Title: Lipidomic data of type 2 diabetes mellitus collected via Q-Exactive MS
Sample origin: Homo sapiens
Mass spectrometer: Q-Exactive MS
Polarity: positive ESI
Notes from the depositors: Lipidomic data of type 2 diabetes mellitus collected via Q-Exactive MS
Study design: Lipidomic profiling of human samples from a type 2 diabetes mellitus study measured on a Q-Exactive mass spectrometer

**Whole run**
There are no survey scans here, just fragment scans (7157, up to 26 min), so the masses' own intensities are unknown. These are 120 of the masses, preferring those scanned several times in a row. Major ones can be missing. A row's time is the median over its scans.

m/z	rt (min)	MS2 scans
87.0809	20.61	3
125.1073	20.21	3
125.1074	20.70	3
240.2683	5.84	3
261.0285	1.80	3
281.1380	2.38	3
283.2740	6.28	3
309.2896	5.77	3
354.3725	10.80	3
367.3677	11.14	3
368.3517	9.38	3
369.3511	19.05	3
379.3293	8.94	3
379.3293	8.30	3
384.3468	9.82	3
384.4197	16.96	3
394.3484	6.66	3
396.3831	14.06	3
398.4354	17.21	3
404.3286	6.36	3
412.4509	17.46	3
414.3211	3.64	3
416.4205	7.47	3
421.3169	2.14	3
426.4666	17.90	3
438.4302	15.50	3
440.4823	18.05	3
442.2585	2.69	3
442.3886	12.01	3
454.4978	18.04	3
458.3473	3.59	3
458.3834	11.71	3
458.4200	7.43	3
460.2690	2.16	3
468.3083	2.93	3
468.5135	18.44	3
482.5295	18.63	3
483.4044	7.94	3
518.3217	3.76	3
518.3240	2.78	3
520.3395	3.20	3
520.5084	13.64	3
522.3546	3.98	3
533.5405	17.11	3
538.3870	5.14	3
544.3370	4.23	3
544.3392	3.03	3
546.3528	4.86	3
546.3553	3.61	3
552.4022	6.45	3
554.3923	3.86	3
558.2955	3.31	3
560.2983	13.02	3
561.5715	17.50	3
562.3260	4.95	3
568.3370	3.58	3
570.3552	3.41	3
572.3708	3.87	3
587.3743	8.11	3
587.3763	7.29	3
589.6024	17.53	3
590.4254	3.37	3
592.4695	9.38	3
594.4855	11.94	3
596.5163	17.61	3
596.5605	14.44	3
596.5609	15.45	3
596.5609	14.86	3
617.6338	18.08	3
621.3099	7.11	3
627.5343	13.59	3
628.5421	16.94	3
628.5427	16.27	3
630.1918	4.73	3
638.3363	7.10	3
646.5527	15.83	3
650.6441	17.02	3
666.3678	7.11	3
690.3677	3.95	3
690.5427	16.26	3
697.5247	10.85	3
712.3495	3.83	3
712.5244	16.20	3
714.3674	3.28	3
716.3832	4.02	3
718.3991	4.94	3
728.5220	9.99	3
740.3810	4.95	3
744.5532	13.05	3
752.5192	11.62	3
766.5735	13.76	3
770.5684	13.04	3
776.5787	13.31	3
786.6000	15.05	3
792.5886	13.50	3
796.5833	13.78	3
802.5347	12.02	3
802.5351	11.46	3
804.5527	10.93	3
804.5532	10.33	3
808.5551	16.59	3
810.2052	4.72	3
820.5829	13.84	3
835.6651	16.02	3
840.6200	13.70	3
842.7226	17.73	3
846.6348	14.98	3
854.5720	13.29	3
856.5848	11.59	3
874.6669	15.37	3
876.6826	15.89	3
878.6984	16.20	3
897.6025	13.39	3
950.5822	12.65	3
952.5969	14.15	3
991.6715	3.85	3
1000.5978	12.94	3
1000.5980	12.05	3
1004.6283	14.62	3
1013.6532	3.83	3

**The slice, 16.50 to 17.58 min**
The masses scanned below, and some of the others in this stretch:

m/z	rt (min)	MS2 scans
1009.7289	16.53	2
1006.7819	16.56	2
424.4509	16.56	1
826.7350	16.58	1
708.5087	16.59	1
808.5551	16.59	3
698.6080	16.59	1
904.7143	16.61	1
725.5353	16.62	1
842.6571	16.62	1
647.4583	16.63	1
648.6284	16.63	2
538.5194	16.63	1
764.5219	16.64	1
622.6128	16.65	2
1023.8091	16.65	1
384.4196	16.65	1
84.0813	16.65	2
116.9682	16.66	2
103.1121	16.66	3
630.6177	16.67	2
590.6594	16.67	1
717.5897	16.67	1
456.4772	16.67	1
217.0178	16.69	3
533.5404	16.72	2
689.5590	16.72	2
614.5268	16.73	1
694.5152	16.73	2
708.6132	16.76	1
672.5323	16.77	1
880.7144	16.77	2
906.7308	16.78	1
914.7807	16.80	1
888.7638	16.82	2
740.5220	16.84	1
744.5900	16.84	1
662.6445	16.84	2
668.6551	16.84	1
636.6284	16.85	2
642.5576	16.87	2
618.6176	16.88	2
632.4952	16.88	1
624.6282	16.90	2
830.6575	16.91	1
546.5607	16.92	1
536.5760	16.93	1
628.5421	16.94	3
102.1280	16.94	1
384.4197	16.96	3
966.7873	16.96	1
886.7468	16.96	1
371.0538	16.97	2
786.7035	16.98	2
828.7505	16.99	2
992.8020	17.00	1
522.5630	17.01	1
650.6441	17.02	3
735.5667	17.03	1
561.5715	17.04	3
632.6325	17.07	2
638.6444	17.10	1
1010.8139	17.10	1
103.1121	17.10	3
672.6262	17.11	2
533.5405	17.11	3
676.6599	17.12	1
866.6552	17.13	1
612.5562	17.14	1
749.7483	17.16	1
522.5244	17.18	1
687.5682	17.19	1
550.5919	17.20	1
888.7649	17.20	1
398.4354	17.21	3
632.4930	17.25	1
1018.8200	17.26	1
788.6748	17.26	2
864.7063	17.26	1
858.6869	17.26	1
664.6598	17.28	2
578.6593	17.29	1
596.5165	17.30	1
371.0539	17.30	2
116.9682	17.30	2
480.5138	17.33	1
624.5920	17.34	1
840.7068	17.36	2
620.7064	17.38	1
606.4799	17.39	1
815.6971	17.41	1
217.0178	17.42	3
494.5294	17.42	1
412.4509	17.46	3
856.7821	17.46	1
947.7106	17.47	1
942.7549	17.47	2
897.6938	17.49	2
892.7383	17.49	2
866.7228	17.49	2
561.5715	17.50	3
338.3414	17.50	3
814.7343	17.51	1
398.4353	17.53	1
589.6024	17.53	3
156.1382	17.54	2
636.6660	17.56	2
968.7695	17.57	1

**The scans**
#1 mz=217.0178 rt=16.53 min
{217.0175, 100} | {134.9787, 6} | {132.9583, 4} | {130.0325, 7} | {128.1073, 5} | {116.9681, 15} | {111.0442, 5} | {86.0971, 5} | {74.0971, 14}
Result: Likely inorganic or metal-containing ion. A better scan would help confirm this.

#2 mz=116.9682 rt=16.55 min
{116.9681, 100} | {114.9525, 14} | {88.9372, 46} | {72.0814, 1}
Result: Likely inorganic or metal-containing ion.

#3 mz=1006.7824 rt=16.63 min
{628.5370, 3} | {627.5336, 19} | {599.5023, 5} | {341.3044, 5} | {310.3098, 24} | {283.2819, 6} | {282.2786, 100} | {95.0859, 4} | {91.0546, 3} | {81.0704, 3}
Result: The ion is C59H109NO9P+.

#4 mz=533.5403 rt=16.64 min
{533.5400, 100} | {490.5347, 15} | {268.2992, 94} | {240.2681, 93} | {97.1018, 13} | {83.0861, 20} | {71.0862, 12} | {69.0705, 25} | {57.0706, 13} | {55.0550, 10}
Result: Ion formula probably C35H69N2O+.

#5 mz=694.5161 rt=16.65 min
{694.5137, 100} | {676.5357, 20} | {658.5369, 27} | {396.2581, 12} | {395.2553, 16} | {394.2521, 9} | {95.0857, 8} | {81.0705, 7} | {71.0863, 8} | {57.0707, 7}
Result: Low-mass fragments fit 95.0857 C7H11+, 81.0705 C6H9+, 71.0863 C5H11+. Formula: undetermined. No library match.

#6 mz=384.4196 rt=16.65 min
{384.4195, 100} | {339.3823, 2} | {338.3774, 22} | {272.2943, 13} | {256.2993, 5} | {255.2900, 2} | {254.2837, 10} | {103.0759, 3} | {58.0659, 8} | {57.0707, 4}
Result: The ion is C25H54NO+.

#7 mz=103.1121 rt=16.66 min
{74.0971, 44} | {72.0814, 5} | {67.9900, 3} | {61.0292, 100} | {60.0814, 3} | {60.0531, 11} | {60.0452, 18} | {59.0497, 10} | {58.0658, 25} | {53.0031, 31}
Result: Low-mass fragments fit 74.0971 C4H12N+, 59.0497 C3H7O+, 58.0658 C3H8N+. Formula: undetermined. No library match.

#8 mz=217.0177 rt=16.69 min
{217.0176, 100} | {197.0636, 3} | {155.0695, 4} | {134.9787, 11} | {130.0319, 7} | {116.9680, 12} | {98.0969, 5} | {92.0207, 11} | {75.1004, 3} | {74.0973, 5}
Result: Likely inorganic or metal-containing ion. A better scan would help confirm this.

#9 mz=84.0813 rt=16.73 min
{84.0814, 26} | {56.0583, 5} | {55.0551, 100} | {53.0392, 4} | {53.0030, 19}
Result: Ion formula probably C5H10N+.
Peaks: 53.0392 C4H5+ (loss of CH5N); 55.0551 C4H7+ (loss of CH3N); 84.0814 precursor

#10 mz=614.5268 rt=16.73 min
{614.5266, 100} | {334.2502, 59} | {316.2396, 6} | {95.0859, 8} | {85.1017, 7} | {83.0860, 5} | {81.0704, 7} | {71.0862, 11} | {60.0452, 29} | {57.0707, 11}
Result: Low-mass fragments fit 95.0859 C7H11+, 85.1017 C6H13+, 83.0860 C6H11+, 81.0704 C6H9+, 71.0862 C5H11+. Formula: undetermined. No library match.

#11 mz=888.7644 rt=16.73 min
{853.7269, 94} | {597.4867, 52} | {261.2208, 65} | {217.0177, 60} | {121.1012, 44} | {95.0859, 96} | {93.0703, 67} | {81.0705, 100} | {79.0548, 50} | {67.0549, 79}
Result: Ion formula probably C55H102NO7+.
Peaks: 67.0549 C5H7+; 79.0548 C6H7+; 81.0705 C6H9+; 93.0703 C7H9+; 95.0859 C7H11+; 121.1012 C9H13+

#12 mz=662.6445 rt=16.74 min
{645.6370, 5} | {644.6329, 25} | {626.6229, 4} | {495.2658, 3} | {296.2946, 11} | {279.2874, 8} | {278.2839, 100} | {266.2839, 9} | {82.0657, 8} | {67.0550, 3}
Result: Tentatively the lipid Cer 43:2;O2 (C43H83NO3, [M+H]+).
Peaks: 82.0657 C5H8N+; 278.2839 C19H36N+; 296.2946 C19H38NO+; 626.6229 C43H80NO+ (loss of 2 H2O)

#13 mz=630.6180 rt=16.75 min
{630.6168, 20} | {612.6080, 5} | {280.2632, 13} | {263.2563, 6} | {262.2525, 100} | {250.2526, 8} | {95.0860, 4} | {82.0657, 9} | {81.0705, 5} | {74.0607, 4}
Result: The ion is C42H80NO2+.

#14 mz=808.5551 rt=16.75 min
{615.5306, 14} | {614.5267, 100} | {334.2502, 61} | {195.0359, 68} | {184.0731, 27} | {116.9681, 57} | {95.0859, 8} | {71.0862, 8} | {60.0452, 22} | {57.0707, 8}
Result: Low-mass fragments fit 95.0859 C7H11+, 71.0862 C5H11+. Formula: undetermined. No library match.

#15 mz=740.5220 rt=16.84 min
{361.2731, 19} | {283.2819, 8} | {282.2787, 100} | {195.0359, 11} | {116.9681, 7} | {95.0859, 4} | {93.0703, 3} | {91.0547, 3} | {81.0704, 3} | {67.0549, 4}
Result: The ion is C41H75NO8P+.

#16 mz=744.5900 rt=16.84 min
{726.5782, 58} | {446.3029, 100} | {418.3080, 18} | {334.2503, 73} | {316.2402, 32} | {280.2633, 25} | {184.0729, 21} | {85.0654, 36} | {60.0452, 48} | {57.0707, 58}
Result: Low-mass fragments fit 85.0654 C5H9O+. Formula: undetermined. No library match.

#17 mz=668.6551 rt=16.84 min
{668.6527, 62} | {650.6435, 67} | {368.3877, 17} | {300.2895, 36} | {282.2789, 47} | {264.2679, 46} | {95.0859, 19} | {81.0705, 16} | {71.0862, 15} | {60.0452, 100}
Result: Low-mass fragments fit 95.0859 C7H11+, 81.0705 C6H9+, 71.0862 C5H11+. Formula: undetermined. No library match.

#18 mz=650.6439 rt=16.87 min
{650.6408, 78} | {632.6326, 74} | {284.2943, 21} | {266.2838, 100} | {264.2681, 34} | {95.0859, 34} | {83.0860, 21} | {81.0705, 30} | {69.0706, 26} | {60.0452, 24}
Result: ceramide; Cer 18:1;O2/24:0; C42H83NO3; [M+H]+.
Peaks: 60.0452 C2H6NO+; 69.0706 C5H9+; 81.0705 C6H9+; 83.0860 C6H11+; 95.0859 C7H11+; 650.6408 precursor

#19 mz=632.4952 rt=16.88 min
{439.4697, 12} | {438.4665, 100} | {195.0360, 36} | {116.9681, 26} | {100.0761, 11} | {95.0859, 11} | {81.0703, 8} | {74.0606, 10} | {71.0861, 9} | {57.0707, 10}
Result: Low-mass fragments fit 100.0761 C5H10NO+, 95.0859 C7H11+, 81.0703 C6H9+, 74.0606 C3H8NO+, 71.0861 C5H11+. Formula: undetermined. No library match.

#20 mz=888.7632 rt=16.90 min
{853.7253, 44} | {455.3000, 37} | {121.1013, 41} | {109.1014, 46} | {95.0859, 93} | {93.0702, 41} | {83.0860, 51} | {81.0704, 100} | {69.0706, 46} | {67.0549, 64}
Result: Ion formula probably C55H102NO7+.
Peaks: 67.0549 C5H7+; 69.0706 C5H9+; 81.0704 C6H9+; 83.0860 C6H11+; 93.0702 C7H9+; 95.0859 C7H11+; 109.1014 C8H13+; 121.1013 C9H13+; 455.3000 C25H43O7+

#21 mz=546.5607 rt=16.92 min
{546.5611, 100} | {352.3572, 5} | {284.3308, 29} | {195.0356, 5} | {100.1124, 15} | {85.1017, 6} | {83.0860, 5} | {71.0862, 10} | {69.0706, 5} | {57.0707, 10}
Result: C37H72NO+; most likely C37H71NO as [M+H]+. No structure assigned.
Peaks: 57.0707 C4H9+; 69.0706 C5H9+; 71.0862 C5H11+; 83.0860 C6H11+; 85.1017 C6H13+; 100.1124 C6H14N+; 352.3572 C23H46NO+ (loss of C14H26); 546.5611 precursor

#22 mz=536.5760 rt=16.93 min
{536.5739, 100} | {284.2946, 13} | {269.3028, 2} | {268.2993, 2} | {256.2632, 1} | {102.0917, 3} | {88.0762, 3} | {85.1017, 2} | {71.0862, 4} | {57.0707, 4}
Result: Low-mass fragments fit 102.0917 C5H12NO+, 88.0762 C4H10NO+, 85.1017 C6H13+, 71.0862 C5H11+. Formula: undetermined. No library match.

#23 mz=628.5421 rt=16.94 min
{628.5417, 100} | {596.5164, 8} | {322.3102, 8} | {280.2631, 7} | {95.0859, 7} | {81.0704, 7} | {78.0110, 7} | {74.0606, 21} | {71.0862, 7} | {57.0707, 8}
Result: Low-mass fragments fit 95.0859 C7H11+, 81.0704 C6H9+, 74.0606 C3H8NO+, 71.0862 C5H11+. Formula candidates: C37H75NO4P+ 0.22. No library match.

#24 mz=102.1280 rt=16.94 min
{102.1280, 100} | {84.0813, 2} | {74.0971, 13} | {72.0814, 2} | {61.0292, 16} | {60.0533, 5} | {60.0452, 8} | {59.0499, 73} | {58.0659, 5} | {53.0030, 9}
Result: Ion formula probably C6H16N+.

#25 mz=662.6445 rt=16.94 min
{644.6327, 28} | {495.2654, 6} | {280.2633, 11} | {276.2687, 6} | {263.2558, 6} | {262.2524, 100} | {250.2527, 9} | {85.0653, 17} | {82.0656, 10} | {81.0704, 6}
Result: The ion is C43H84NO3+.

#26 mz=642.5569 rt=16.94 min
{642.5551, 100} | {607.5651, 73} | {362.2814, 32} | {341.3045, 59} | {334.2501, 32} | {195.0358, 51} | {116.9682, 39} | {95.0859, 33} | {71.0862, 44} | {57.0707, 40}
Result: Low-mass fragments fit 95.0859 C7H11+, 71.0862 C5H11+. Formula: undetermined. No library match.

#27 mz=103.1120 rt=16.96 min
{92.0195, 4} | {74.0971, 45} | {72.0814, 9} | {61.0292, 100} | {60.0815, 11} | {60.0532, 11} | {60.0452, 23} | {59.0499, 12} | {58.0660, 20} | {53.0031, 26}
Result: Low-mass fragments fit 74.0971 C4H12N+, 72.0814 C4H10N+, 60.0815 C3H10N+. Formula: undetermined. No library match.

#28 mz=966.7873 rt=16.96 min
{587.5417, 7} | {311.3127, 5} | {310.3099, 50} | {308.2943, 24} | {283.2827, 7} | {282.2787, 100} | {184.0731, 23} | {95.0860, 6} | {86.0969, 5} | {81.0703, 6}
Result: Ion formula probably C57H109NO8P+.

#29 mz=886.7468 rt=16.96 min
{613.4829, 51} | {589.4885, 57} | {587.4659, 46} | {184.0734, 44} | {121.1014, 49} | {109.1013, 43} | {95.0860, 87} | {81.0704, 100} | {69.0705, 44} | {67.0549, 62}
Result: Low-mass fragments fit 121.1014 C9H13+, 109.1013 C8H13+, 95.0860 C7H11+, 81.0704 C6H9+, 69.0705 C5H9+, 67.0549 C5H7+. Formula: undetermined. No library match. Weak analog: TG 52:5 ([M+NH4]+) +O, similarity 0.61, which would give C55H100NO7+.

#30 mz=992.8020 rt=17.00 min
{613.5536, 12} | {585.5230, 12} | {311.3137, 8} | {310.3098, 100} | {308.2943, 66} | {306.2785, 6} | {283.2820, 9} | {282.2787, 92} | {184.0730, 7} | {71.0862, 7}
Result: Low-mass fragments fit 71.0862 C5H11+. Formula: undetermined. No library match.

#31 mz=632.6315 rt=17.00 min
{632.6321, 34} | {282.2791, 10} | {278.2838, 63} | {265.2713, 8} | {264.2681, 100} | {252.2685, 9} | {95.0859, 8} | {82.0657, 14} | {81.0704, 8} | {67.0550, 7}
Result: Comes out with scan 18, and together they fit one molecule, C42H83NO3, as [M+H]+ there and [M+H-H2O]+ here. That would make the ion C42H82NO2+.

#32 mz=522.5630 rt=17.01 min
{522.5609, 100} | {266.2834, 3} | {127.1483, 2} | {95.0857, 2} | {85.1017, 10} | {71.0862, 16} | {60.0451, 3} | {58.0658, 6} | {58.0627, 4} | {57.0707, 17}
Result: Low-mass fragments fit 127.1483 C9H19+, 95.0857 C7H11+, 85.1017 C6H13+, 71.0862 C5H11+, 58.0658 C3H8N+. Formula: undetermined. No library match.

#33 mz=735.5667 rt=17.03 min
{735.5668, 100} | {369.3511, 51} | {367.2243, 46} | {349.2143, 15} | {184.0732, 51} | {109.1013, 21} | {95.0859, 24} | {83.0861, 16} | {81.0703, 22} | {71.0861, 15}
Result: Low-mass fragments fit 109.1013 C8H13+, 95.0859 C7H11+, 83.0861 C6H11+, 81.0703 C6H9+, 71.0861 C5H11+. Formula: undetermined. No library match.

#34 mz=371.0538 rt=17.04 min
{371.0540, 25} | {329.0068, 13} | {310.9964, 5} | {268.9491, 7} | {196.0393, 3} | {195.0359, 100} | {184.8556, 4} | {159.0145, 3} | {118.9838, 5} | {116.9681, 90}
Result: Likely metal adduct ion.

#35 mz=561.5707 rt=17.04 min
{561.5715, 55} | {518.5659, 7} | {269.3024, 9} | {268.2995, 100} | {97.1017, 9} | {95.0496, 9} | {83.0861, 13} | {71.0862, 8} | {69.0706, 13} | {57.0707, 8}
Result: Ion formula probably C37H73N2O+.

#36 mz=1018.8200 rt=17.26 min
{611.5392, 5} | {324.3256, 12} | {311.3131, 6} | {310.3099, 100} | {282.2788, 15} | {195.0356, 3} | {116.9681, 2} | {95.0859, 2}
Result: Ion formula probably C61H113NO8P+.

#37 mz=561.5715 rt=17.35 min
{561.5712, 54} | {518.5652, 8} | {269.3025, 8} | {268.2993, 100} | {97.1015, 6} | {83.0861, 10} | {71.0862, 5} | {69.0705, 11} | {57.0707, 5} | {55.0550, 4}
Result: Ion formula probably C37H73N2O+.

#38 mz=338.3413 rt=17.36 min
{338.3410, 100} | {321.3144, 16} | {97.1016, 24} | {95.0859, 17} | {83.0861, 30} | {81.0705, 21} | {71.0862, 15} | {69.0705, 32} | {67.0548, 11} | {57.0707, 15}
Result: Tentatively the lipid FA 22:1 amide (C22H43NO, [M+H]+).
Peaks: 57.0707 C4H9+; 67.0548 C5H7+; 69.0705 C5H9+; 71.0862 C5H11+; 81.0705 C6H9+; 83.0861 C6H11+; 95.0859 C7H11+; 97.1016 C7H13+; 338.3410 precursor

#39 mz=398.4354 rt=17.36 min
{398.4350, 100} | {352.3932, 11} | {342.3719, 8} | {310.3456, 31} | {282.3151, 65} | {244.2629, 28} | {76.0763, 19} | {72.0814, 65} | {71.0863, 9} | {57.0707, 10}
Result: The ion is C26H56NO+.

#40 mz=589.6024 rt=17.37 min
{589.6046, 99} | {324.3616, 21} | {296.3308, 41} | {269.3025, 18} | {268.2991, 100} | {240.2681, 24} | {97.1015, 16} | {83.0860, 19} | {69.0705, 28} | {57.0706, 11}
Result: Ion formula probably C39H77N2O+. Another ion of the same compound would help confirm this.

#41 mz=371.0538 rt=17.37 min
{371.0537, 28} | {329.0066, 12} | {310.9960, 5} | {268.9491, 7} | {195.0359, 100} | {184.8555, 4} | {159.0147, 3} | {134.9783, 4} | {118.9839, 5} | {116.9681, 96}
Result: Likely metal adduct ion.

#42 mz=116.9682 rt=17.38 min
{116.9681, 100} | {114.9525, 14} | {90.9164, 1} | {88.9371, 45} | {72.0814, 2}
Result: Likely inorganic or metal-containing ion.

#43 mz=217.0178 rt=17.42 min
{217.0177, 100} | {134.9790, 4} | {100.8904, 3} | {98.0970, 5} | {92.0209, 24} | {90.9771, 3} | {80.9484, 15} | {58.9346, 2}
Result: Likely inorganic or metal-containing ion. A better scan would help confirm this.

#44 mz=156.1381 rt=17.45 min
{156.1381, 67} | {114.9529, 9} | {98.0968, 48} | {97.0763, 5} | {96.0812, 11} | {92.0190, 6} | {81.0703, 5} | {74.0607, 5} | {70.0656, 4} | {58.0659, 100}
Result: Tentatively Triacetonamine, CC1(C)CC(=O)CC(C)(C)N1 (C9H17NO, [M+H]+).
Chance of each structure for C9H17NO [M+H]+: Triacetonamine, CC1(C)CC(=O)CC(C)(C)N1: 0.65; other: 0.35
Peaks: 58.0659 C3H8N+ (loss of C6H10O); 70.0656 C4H8N+ (loss of C5H10O); 74.0607 C3H8NO+ (loss of C6H10); 81.0703 C6H9+ (loss of C3H9NO); 96.0812 C6H10N+ (loss of C3H8O); 98.0968 C6H12N+ (loss of C3H6O); 156.1381 precursor

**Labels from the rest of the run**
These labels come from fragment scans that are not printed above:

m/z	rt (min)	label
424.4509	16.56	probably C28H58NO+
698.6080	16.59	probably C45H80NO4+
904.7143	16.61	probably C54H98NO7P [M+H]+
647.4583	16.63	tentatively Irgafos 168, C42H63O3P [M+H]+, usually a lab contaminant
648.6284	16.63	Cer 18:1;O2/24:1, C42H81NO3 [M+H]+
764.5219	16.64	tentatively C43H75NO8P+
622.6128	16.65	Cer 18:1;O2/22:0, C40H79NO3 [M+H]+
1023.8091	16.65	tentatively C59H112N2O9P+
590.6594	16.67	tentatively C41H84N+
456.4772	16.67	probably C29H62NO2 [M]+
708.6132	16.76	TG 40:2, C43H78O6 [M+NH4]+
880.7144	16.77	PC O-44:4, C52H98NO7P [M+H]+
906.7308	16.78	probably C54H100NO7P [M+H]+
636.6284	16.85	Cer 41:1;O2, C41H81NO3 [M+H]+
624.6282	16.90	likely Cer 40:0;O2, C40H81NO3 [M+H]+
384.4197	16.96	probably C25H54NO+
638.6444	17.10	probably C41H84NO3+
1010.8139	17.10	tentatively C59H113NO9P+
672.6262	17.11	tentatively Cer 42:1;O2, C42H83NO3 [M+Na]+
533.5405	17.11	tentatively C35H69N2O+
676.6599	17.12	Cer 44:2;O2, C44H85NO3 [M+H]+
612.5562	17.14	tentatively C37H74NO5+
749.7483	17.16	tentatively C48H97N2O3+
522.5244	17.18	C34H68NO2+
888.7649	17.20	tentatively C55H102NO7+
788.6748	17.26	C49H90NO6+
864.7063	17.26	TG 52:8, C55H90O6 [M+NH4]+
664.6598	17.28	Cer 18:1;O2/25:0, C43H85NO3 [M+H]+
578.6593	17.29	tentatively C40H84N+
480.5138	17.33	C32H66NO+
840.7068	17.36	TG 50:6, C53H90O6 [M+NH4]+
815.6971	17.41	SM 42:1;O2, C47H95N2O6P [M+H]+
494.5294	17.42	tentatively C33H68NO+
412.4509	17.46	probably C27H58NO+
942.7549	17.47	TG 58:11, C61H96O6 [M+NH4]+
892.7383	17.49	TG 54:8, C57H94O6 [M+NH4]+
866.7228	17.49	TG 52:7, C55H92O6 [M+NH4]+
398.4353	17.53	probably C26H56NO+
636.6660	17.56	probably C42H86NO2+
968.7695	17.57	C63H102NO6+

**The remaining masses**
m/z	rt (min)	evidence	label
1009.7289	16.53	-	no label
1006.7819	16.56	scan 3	probably C59H109NO9P+
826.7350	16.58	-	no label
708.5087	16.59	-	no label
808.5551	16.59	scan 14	no label
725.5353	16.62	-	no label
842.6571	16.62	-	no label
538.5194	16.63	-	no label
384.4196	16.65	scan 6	probably C25H54NO+
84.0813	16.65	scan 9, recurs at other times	tentatively C5H10N+ (perhaps background, or a peak's tail)
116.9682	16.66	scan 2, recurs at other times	probably an inorganic or metal-containing ion (perhaps background, or a peak's tail)
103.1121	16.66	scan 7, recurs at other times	no label (perhaps background, or a peak's tail)
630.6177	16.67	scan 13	probably C42H80NO2+
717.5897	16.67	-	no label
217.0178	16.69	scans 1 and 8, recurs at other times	probably an inorganic or metal-containing ion (perhaps background, or a peak's tail)
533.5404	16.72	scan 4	tentatively C35H69N2O+
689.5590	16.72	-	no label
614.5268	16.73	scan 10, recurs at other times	no label (perhaps background, or a peak's tail)
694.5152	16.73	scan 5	no label
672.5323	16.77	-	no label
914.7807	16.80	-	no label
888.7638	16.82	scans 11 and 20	tentatively C55H102NO7+
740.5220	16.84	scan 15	probably C41H75NO8P+
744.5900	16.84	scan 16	no label
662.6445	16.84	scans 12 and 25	tentatively Cer 43:2;O2, C43H83NO3 [M+H]+
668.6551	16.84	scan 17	no label
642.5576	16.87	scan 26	no label
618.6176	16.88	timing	probably [M+H-H2O]+ of the molecule that gives 636.6284 (Cer 41:1;O2)
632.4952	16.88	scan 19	no label
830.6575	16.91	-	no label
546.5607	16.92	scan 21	probably C37H71NO [M+H]+
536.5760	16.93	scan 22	no label
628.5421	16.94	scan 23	no label
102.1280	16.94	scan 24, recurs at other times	tentatively C6H16N+ (perhaps background, or a peak's tail)
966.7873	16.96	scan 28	tentatively C57H109NO8P+
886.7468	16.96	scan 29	no label
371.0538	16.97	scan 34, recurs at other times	probably a metal adduct ion (perhaps background, or a peak's tail)
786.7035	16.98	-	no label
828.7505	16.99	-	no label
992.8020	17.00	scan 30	no label
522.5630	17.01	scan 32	no label
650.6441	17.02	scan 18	Cer 18:1;O2/24:0, C42H83NO3 [M+H]+
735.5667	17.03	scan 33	no label
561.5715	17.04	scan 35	tentatively C37H73N2O+
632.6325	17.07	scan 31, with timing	probably [M+H-H2O]+ of the molecule that gives 650.6441 (Cer 18:1;O2/24:0)
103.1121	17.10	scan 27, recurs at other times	no label (perhaps background, or a peak's tail)
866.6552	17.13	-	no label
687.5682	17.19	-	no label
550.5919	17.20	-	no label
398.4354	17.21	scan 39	probably C26H56NO+
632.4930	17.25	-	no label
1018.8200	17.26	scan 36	tentatively C61H113NO8P+
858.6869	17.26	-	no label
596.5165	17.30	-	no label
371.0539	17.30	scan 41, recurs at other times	probably a metal adduct ion (perhaps background, or a peak's tail)
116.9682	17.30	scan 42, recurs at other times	probably an inorganic or metal-containing ion (perhaps background, or a peak's tail)
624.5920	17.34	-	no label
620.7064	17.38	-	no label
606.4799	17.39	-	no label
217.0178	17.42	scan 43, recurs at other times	probably an inorganic or metal-containing ion (perhaps background, or a peak's tail)
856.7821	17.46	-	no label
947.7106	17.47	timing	probably [M+Na]+ of the molecule that gives 942.7549 (TG 58:11)
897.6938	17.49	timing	probably [M+Na]+ of the molecule that gives 892.7383 (TG 54:8)
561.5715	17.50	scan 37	tentatively C37H73N2O+
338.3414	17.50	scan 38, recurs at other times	tentatively FA 22:1 amide, C22H43NO [M+H]+, usually a lab contaminant (perhaps background, or a peak's tail)
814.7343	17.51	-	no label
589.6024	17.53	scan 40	tentatively C39H77N2O+
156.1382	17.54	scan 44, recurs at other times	tentatively Triacetonamine, C9H17NO [M+H]+, usually a lab contaminant (perhaps background, or a peak's tail)

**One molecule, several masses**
- At 16.85 min, 2 masses probably come from one molecule, Cer 41:1;O2 (C41H81NO3): 636.6284 [M+H]+ and 618.6176 [M+H-H2O]+.
- At 17.02 min, 2 masses probably come from one molecule, Cer 18:1;O2/24:0 (C42H83NO3): 650.6441 [M+H]+ and 632.6325 [M+H-H2O]+.
- At 17.47 min, 2 masses probably come from one molecule, TG 58:11 (C61H96O6): 942.7549 [M+NH4]+ and 947.7106 [M+Na]+.
- At 17.49 min, 2 masses probably come from one molecule, TG 54:8 (C57H94O6): 892.7383 [M+NH4]+ and 897.6938 [M+Na]+.